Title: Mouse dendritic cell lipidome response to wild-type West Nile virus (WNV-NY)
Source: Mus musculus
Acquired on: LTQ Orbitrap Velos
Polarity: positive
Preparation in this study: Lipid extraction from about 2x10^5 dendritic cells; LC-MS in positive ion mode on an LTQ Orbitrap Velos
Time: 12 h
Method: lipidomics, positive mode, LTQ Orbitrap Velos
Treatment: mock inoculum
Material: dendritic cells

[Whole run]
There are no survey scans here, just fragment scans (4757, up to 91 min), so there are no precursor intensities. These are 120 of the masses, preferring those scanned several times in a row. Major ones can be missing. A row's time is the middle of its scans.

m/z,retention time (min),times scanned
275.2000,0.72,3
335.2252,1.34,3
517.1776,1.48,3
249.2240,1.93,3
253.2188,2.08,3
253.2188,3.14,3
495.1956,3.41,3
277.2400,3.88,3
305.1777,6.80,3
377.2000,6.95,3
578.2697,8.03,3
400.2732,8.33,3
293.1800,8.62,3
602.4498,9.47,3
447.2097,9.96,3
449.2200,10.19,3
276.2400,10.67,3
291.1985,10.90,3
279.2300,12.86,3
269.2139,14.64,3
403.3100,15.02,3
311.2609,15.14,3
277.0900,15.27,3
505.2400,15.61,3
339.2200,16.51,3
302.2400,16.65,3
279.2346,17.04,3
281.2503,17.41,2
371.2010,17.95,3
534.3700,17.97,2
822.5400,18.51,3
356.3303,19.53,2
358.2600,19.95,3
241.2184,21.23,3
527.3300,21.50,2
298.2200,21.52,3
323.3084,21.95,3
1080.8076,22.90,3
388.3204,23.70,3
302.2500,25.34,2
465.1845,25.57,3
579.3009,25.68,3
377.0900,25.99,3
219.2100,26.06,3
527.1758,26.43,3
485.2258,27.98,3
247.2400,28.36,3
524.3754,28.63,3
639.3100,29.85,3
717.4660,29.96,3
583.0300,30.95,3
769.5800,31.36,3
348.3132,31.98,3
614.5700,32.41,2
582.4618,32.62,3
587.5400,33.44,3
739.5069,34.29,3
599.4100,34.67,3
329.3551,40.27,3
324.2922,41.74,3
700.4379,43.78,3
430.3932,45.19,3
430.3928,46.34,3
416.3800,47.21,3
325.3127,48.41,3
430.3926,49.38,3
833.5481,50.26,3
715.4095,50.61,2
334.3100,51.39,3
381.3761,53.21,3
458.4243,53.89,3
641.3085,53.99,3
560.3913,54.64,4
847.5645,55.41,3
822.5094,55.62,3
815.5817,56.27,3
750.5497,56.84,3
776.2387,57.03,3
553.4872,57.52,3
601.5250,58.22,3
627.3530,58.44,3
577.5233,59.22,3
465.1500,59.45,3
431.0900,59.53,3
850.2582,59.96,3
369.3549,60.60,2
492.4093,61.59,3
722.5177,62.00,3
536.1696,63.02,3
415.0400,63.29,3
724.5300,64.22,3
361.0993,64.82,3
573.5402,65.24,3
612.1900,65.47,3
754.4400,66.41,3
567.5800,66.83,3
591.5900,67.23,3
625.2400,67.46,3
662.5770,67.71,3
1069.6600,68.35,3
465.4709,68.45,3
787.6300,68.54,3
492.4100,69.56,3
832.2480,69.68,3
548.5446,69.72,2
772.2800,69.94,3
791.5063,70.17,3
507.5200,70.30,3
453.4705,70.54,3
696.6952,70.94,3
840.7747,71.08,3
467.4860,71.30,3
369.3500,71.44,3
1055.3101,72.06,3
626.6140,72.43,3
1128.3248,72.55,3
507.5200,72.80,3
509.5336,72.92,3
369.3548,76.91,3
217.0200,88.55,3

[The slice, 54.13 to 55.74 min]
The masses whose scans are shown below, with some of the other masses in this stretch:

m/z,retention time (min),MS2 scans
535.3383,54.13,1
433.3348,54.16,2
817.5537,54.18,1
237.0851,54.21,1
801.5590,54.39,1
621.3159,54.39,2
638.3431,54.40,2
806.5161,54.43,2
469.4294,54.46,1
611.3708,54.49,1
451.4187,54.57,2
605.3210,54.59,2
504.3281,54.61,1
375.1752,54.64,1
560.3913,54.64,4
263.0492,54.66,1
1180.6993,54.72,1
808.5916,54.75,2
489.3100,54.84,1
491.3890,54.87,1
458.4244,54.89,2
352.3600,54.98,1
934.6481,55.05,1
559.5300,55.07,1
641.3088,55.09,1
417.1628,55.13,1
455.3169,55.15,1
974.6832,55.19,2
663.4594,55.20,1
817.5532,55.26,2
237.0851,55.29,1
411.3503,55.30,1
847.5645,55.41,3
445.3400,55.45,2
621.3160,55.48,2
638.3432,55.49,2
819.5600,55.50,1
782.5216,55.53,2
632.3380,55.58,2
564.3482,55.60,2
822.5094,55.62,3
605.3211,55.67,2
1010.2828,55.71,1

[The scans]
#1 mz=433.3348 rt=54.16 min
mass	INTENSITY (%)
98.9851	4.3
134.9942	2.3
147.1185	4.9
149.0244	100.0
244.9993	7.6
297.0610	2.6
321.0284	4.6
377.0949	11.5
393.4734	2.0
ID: C27H45O4+; most likely C27H44O4 as [M+H]+. No structure assigned. A better scan would help confirm this. (p = 0.76).
Peak formulas, by exact mass:
149.0244 C8H5O3+
147.1185 C11H15+

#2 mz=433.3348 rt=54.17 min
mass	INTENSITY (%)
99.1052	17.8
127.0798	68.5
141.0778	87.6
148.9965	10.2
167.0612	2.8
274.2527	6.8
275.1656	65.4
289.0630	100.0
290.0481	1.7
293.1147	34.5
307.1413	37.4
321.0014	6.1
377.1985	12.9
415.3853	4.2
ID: Ion formula probably C27H45O4+. Much of the strong signal is not assigned to this ion.

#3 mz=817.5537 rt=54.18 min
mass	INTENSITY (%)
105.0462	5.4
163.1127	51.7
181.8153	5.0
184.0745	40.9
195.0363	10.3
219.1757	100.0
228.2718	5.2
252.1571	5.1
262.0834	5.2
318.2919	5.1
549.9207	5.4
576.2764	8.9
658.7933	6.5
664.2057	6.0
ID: Small ions: 163.1127 C11H15O+, 105.0462 C6H5N2+. No confident formula. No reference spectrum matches.

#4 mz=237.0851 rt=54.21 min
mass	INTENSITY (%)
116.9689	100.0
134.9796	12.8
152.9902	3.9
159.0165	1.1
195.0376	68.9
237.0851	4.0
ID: Likely calcium adduct ion: CaC8H21O3S+. (p = 0.93)

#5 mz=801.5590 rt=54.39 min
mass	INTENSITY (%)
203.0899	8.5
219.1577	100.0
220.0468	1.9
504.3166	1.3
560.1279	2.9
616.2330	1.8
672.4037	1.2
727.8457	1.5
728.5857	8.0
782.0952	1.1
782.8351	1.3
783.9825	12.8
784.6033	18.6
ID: Ion formula probably C48H73N4O6+. Another ion of the same compound would help confirm this.

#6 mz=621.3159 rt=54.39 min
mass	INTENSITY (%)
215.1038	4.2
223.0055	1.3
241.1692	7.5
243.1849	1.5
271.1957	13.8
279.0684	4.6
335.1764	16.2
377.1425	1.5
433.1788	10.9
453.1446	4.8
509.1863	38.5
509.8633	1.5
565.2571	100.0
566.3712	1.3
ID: Ion formula C33H51O7P2+; adduct and structure open. A better scan would help confirm this.

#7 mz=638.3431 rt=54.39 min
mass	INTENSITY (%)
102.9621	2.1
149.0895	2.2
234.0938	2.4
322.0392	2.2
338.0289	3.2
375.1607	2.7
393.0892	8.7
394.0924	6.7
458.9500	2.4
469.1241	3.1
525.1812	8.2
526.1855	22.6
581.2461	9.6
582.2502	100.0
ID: Ion formula C33H54NO7P2+; adduct and structure open. Another ion of the same compound would help confirm this. Much of the strong signal is not assigned to this ion.

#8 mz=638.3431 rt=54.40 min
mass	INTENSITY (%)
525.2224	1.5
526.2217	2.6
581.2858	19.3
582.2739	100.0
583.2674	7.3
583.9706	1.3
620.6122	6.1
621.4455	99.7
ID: Ion formula probably C33H54NO7P2+. Another ion of the same compound would help confirm this.

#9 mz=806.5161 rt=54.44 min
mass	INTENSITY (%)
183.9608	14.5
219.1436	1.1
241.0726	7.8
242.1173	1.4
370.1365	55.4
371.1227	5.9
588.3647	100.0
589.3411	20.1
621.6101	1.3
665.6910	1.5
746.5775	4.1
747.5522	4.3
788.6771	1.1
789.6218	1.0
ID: Ion formula probably C48H69N3NaO6+. A better scan would help confirm this.

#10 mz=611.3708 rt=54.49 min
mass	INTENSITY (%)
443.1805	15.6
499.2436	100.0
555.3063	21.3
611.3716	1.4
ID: Ion formula probably C40H52O3P+. (p = 0.66). Likely class: Benzene and substituted derivatives.
Peak formulas, by exact mass:
611.3716 C40H52O3P+ precursor
555.3063 C36H44O3P+
499.2436 C32H36O3P+
443.1805 C28H28O3P+
Ranked candidates for C40H51O3P [M+H]+:
CC(C)(C)c1ccc(OP(Oc2ccc(-c3ccccc3)cc2)Oc2ccc(C(C)(C)C)cc2C(C)(C)C)c(C(C)(C)C)c1 (in silico), p=0.10
none of these, p=0.90

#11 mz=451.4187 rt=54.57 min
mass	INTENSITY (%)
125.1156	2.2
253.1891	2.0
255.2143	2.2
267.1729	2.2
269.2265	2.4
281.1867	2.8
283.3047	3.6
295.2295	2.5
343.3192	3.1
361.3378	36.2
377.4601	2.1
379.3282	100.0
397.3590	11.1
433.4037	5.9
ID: Ion formula C29H55O3+; adduct and structure open. A better scan would help confirm this. Much of the strong signal is not assigned to this ion.

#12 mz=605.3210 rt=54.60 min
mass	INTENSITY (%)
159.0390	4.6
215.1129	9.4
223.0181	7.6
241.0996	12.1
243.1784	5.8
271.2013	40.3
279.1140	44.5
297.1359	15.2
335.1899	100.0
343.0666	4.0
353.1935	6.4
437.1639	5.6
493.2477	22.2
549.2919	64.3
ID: Ion formula C33H51O6P2+; adduct and structure open. A better scan would help confirm this.

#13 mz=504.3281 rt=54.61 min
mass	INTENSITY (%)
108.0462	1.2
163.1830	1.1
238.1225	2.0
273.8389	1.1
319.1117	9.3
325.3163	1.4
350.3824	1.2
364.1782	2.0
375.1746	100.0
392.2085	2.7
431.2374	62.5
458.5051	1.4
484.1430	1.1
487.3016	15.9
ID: Ion formula probably C29H47NO4P+. (p = 0.59).
Peak formulas, by exact mass:
487.3016 C29H44O4P+
431.2374 C25H36O4P+
375.1746 C21H28O4P+
319.1117 C17H20O4P+
Ranked candidates for C29H43O4P [M+NH4]+:
CC(C)(C)c1cc2c(c(C(C)(C)C)c1)OP(=O)(O)Oc1c(cc(C(C)(C)C)cc1C(C)(C)C)C2, p=0.47
none of these, p=0.53

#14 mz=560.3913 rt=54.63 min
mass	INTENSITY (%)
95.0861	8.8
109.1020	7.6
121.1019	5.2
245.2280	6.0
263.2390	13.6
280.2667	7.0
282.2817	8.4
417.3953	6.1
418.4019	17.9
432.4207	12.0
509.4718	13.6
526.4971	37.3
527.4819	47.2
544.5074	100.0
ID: Small ions: 121.1019 C9H13+, 109.1020 C8H13+, 95.0861 C7H11+. No confident formula. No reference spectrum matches.

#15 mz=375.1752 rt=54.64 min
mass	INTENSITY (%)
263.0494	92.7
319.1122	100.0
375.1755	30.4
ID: Ion formula probably C21H28O4P+. (p = 0.58).
Peak formulas, by exact mass:
375.1755 C21H28O4P+ precursor
319.1122 C17H20O4P+
263.0494 C13H12O4P+

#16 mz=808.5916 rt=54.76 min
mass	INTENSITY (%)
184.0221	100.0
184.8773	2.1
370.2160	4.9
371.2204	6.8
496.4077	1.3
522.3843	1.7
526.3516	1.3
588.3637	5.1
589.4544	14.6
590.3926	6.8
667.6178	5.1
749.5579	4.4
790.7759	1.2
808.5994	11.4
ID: Ion formula probably C46H83NO8P+.

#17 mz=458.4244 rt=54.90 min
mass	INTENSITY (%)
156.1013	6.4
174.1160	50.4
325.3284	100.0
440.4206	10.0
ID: Ion formula probably C27H56NO4+. A better scan would help confirm this.

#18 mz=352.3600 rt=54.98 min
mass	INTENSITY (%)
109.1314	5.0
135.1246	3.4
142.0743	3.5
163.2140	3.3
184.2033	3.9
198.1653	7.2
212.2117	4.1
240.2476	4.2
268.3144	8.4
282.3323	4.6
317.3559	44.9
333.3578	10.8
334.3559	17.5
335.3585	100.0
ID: Ion formula probably C23H46NO+. (p = 0.57)

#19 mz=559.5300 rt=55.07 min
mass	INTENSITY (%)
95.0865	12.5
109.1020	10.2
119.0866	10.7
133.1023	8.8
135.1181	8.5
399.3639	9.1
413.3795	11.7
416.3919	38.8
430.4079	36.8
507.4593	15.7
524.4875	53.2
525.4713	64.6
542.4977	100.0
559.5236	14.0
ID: Small ions: 135.1181 C10H15+, 133.1023 C10H13+, 119.0866 C9H11+, 109.1020 C8H13+, 95.0865 C7H11+. No confident formula. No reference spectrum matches.

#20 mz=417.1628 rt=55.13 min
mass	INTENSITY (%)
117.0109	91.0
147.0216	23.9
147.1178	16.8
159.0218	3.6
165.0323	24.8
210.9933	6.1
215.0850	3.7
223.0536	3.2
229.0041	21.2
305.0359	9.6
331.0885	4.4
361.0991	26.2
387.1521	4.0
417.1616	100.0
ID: [M+H]+ of C19H30O6P2; a weak lead is CC(C)(C)c1ccc(OP2OCC3(COP(O)OC3)CO2)c(C(C)(C)C)c1 or something close to it. (p = 0.52).
Peak formulas, by exact mass:
417.1616 C19H31O6P2+ precursor
387.1521 C18H29O5P2+
361.0991 C15H23O6P2+
331.0885 C14H21O5P2+
305.0359 C11H15O6P2+
229.0041 C5H11O6P2+
215.0850 C10H16O3P+
210.9933 C5H9O5P2+
147.1178 C11H15+
147.0216 C5H8O3P+
Ranked candidates for C19H30O6P2 [M+H]+:
CC(C)(C)c1ccc(OP2OCC3(COP(O)OC3)CO2)c(C(C)(C)C)c1, p=0.35
CC(C)(C)c1cccc(C(C)(C)C)c1OP1OCC2(COP(O)OC2)CO1 (in silico), p=0.03
none of these, p=0.62

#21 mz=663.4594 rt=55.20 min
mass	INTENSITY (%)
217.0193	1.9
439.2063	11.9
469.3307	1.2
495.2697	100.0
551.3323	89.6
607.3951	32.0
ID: Likely Tris(2,4-di-tert-butylphenyl)phosphate, CC(C)(C)c1ccc(OP(=O)(Oc2ccc(C(C)(C)C)cc2C(C)(C)C)Oc2ccc(C(C)(C)C)cc2C(C)(C)C)c(C(C)(C)C)c1 (C42H63O4P, [M+H]+). (p = 0.80).
Peak formulas, by exact mass:
607.3951 C38H56O4P+
551.3323 C34H48O4P+
495.2697 C30H40O4P+
439.2063 C26H32O4P+
Ranked candidates for C42H63O4P [M+H]+:
Tris(2,4-di-tert-butylphenyl)phosphate, CC(C)(C)c1ccc(OP(=O)(Oc2ccc(C(C)(C)C)cc2C(C)(C)C)Oc2ccc(C(C)(C)C)cc2C(C)(C)C)c(C(C)(C)C)c1, p=0.80
tris(3,5-ditert-butylphenyl) phosphate, CC(C)(C)c1cc(OP(=O)(Oc2cc(C(C)(C)C)cc(C(C)(C)C)c2)Oc2cc(C(C)(C)C)cc(C(C)(C)C)c2)cc(C(C)(C)C)c1, p=0.04
none of these, p=0.16

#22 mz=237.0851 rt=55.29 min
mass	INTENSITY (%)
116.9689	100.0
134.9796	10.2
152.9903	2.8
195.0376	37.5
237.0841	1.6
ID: Likely calcium adduct ion: CaC8H21O3S+. (p = 0.93)

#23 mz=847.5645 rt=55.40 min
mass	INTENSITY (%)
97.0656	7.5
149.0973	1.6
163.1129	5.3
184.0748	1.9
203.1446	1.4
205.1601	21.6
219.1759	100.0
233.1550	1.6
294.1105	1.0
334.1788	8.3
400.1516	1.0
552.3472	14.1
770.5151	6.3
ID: Small ions: 163.1129 C11H15O+, 97.0656 C6H9O+. No confident formula. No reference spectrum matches.

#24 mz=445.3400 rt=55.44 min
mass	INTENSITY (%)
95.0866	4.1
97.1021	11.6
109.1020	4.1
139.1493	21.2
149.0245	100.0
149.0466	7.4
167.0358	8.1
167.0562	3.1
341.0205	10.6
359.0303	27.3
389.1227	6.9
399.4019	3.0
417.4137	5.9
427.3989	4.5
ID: Small ions: 139.1493 C10H19+, 97.1021 C7H13+. No confident formula. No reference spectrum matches.

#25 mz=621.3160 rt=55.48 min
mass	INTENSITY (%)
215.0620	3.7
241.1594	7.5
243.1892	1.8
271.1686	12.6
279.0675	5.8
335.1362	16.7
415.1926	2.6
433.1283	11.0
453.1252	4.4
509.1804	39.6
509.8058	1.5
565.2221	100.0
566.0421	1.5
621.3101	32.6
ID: Ion formula C33H51O7P2+; adduct and structure open. A better scan would help confirm this. Much of the strong signal is not assigned to this ion.

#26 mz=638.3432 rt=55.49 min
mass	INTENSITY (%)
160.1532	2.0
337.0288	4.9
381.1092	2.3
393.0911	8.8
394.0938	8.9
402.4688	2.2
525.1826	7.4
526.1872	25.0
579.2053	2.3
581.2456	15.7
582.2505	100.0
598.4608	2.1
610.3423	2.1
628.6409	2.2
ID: Ion formula C33H54NO7P2+; adduct and structure open. Another ion of the same compound would help confirm this. Much of the strong signal is not assigned to this ion.

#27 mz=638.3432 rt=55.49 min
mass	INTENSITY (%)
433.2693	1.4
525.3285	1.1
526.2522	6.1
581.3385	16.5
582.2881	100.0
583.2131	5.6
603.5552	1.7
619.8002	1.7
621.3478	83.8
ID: Ion formula probably C33H54NO7P2+. Another ion of the same compound would help confirm this.

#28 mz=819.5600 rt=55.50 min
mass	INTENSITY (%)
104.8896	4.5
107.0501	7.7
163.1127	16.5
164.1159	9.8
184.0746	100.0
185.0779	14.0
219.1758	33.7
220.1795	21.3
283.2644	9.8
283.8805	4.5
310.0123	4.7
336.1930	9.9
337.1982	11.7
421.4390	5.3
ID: Small ions: 163.1127 C11H15O+, 107.0501 C7H7O+. No confident formula. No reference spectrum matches.

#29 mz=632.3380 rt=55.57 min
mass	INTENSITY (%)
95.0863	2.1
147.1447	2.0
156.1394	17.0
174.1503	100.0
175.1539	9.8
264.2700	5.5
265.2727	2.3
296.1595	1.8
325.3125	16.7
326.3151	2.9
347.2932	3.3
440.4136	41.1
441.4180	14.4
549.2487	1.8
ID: Small ions: 174.1503 C9H20NO2+, 156.1394 C9H18NO+. Formula candidates: C29H56KNO9P+, score 0.15. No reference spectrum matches.

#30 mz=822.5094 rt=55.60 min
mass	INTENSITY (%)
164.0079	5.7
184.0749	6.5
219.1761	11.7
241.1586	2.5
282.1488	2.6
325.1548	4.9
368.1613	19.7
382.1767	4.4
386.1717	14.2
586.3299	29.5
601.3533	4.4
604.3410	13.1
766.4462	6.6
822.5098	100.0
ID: C48H69N3NaO7+; most likely C48H69N3O7 as [M+Na]+. No structure assigned. (p = 0.89).
Peak formulas, by exact mass:
822.5098 C48H69N3NaO7+ precursor
766.4462 C44H61N3NaO7+
586.3299 C33H45N3NaO5+
386.1717 C18H25N3NaO5+
382.1767 C19H25N3NaO4+
368.1613 C18H23N3NaO4+
325.1548 C17H22N2NaO3+
282.1488 C16H21NNaO2+
241.1586 C15H22NaO+
219.1761 C15H23O+
184.0749 C10H11NNaO+
164.0079 C4H3N3NaO3+
Ranked candidates for C48H69N3O7 [M+Na]+:
CC(C)(C)c1cc(Cn2c(=O)n(Cc3cc(C(C)(C)C)c(O)c(C(C)(C)C)c3)c(=O)n(Cc3cc(C(C)(C)C)c(O)c(C(C)(C)CO)c3)c2=O)cc(C(C)(C)C)c1O (in silico), p=0.07
CC(C)(C)c1cc(Cn2c(=O)n(Cc3cc(C(C)(C)C)c(O)c(C(C)(C)C)c3)c(=O)n(C(O)c3cc(C(C)(C)C)c(O)c(C(C)(C)C)c3)c2=O)cc(C(C)(C)C)c1O (in silico), p=0.04
CC(C)(C)c1cc(Cn2c(=O)n(Cc3cc(C(C)(C)C)c(O)c(C(C)(C)C)c3)c(=O)n(Cc3cc(C(C)(C)C)c(O)c(C(C)(C)C)c3O)c2=O)cc(C(C)(C)C)c1O (in silico), p=0.04
none of these, p=0.85

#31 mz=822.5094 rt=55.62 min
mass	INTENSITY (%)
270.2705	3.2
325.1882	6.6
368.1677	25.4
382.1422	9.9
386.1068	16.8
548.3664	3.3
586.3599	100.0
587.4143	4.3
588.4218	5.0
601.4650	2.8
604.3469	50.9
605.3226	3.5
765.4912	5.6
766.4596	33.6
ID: C48H69N3NaO7+; most likely C48H69N3O7 as [M+Na]+. No structure assigned. A better scan would help confirm this. (p = 0.83).
Peak formulas, by exact mass:
765.4912 C48H65N2O6+
604.3469 C38H47NNaO4+
587.4143 C39H55O4+
586.3599 C38H47N2NaO2+•
386.1068 C23H16NO5+
382.1422 C20H20N3O5+
368.1677 C25H22NO2+
Ranked candidates for C48H69N3O7 [M+Na]+:
CC(C)(C)c1cc(Cn2c(=O)n(Cc3cc(C(C)(C)C)c(O)c(C(C)(C)C)c3)c(=O)n(Cc3cc(C(C)(C)C)c(O)c(C(C)(C)CO)c3)c2=O)cc(C(C)(C)C)c1O (in silico), p=0.05
CC(C)(C)c1cc(Cn2c(=O)n(Cc3cc(C(C)(C)C)c(O)c(C(C)(C)C)c3)c(=O)n(C(O)c3cc(C(C)(C)C)c(O)c(C(C)(C)C)c3)c2=O)cc(C(C)(C)C)c1O (in silico), p=0.03
CC(C)(C)c1cc(Cn2c(=O)n(Cc3cc(C(C)(C)C)c(O)c(C(C)(C)C)c3)c(=O)n(Cc3cc(C(C)(C)C)c(O)c(C(C)(C)C)c3O)c2=O)cc(C(C)(C)C)c1O (in silico), p=0.03
none of these, p=0.89

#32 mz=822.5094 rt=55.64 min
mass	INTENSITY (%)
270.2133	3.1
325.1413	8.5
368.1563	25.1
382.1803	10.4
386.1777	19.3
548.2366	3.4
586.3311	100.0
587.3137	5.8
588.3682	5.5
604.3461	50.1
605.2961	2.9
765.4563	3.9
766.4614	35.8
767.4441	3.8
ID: C48H69N3NaO7+; most likely C48H69N3O7 as [M+Na]+. No structure assigned. A better scan would help confirm this. (p = 0.83).
Peak formulas, by exact mass:
604.3461 C38H47NNaO4+
587.3137 C33H44N2NaO6+
386.1777 C25H24NO3+
325.1413 C15H21N2O6+
Ranked candidates for C48H69N3O7 [M+Na]+:
CC(C)(C)c1cc(Cn2c(=O)n(Cc3cc(C(C)(C)C)c(O)c(C(C)(C)C)c3)c(=O)n(Cc3cc(C(C)(C)C)c(O)c(C(C)(C)CO)c3)c2=O)cc(C(C)(C)C)c1O (in silico), p=0.05
CC(C)(C)c1cc(Cn2c(=O)n(Cc3cc(C(C)(C)C)c(O)c(C(C)(C)C)c3)c(=O)n(C(O)c3cc(C(C)(C)C)c(O)c(C(C)(C)C)c3)c2=O)cc(C(C)(C)C)c1O (in silico), p=0.03
CC(C)(C)c1cc(Cn2c(=O)n(Cc3cc(C(C)(C)C)c(O)c(C(C)(C)C)c3)c(=O)n(Cc3cc(C(C)(C)C)c(O)c(C(C)(C)C)c3O)c2=O)cc(C(C)(C)C)c1O (in silico), p=0.03
none of these, p=0.89

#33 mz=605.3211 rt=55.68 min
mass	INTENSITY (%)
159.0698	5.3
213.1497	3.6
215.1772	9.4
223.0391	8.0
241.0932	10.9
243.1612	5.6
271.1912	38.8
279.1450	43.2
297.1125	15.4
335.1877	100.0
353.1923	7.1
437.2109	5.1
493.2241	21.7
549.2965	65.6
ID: Ion formula C33H51O6P2+; adduct and structure open. A better scan would help confirm this.

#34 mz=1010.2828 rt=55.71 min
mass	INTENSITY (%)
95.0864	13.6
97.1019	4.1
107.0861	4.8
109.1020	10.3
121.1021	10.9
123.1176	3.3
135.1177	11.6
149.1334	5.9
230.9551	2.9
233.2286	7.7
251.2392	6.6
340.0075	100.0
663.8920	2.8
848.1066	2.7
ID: Small ions: 149.1334 C11H17+, 135.1177 C10H15+, 121.1021 C9H13+, 109.1020 C8H13+, 95.0864 C7H11+. No confident formula. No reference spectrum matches.

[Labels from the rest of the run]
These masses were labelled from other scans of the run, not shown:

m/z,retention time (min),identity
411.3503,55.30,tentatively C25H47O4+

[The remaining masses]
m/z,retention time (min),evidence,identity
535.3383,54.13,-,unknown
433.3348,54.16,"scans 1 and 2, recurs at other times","probably C27H44O4 [M+H]+ (perhaps background, or a peak's tail)"
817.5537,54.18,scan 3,unknown
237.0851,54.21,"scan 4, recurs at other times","probably a calcium adduct ion (perhaps background, or a peak's tail)"
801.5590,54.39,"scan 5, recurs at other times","tentatively C48H73N4O6+ (perhaps background, or a peak's tail)"
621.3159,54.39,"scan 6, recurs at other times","probably C33H51O7P2+ (perhaps background, or a peak's tail)"
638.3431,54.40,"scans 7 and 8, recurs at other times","probably C33H54NO7P2+ (the spectrum may be mixed) (perhaps background, or a peak's tail)"
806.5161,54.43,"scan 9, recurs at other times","tentatively C48H69N3NaO6+ (perhaps background, or a peak's tail)"
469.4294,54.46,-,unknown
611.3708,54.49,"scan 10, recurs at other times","tentatively C40H52O3P+ (perhaps background, or a peak's tail)"
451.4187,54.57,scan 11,probably C29H55O3+ (the spectrum may be mixed)
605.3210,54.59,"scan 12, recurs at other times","probably C33H51O6P2+ (perhaps background, or a peak's tail)"
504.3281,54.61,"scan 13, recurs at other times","tentatively C29H47NO4P+ (perhaps background, or a peak's tail)"
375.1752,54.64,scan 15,tentatively C21H28O4P+
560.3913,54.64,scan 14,unknown
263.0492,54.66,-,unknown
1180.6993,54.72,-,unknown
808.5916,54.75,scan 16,tentatively C46H83NO8P+
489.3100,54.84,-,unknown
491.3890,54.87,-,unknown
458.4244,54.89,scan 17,tentatively C27H56NO4+
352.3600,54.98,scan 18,tentatively C23H46NO+
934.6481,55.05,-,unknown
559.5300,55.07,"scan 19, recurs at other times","unknown (perhaps background, or a peak's tail)"
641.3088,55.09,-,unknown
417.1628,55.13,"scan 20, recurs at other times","tentatively CC(C)(C)c1ccc(OP2OCC3(COP(O)OC3)CO2)c(C(C)(C)C)c1 or an isomer, C19H30O6P2 [M+H]+, usually a lab contaminant (perhaps background, or a peak's tail)"
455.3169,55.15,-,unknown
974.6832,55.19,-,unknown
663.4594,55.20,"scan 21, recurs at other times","likely Tris(2,4-di-tert-butylphenyl)phosphate, C42H63O4P [M+H]+, usually a lab contaminant (perhaps background, or a peak's tail)"
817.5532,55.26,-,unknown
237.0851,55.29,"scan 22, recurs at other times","probably a calcium adduct ion (perhaps background, or a peak's tail)"
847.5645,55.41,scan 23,unknown
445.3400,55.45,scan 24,unknown
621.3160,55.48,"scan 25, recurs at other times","probably C33H51O7P2+ (the spectrum may be mixed) (perhaps background, or a peak's tail)"
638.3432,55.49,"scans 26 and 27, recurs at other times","probably C33H54NO7P2+ (the spectrum may be mixed) (perhaps background, or a peak's tail)"
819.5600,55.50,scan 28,unknown
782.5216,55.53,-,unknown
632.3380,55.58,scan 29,unknown
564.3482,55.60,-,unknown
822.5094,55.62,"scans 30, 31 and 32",probably C48H69N3O7 [M+Na]+
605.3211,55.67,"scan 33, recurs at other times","probably C33H51O6P2+ (perhaps background, or a peak's tail)"
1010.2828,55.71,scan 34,unknown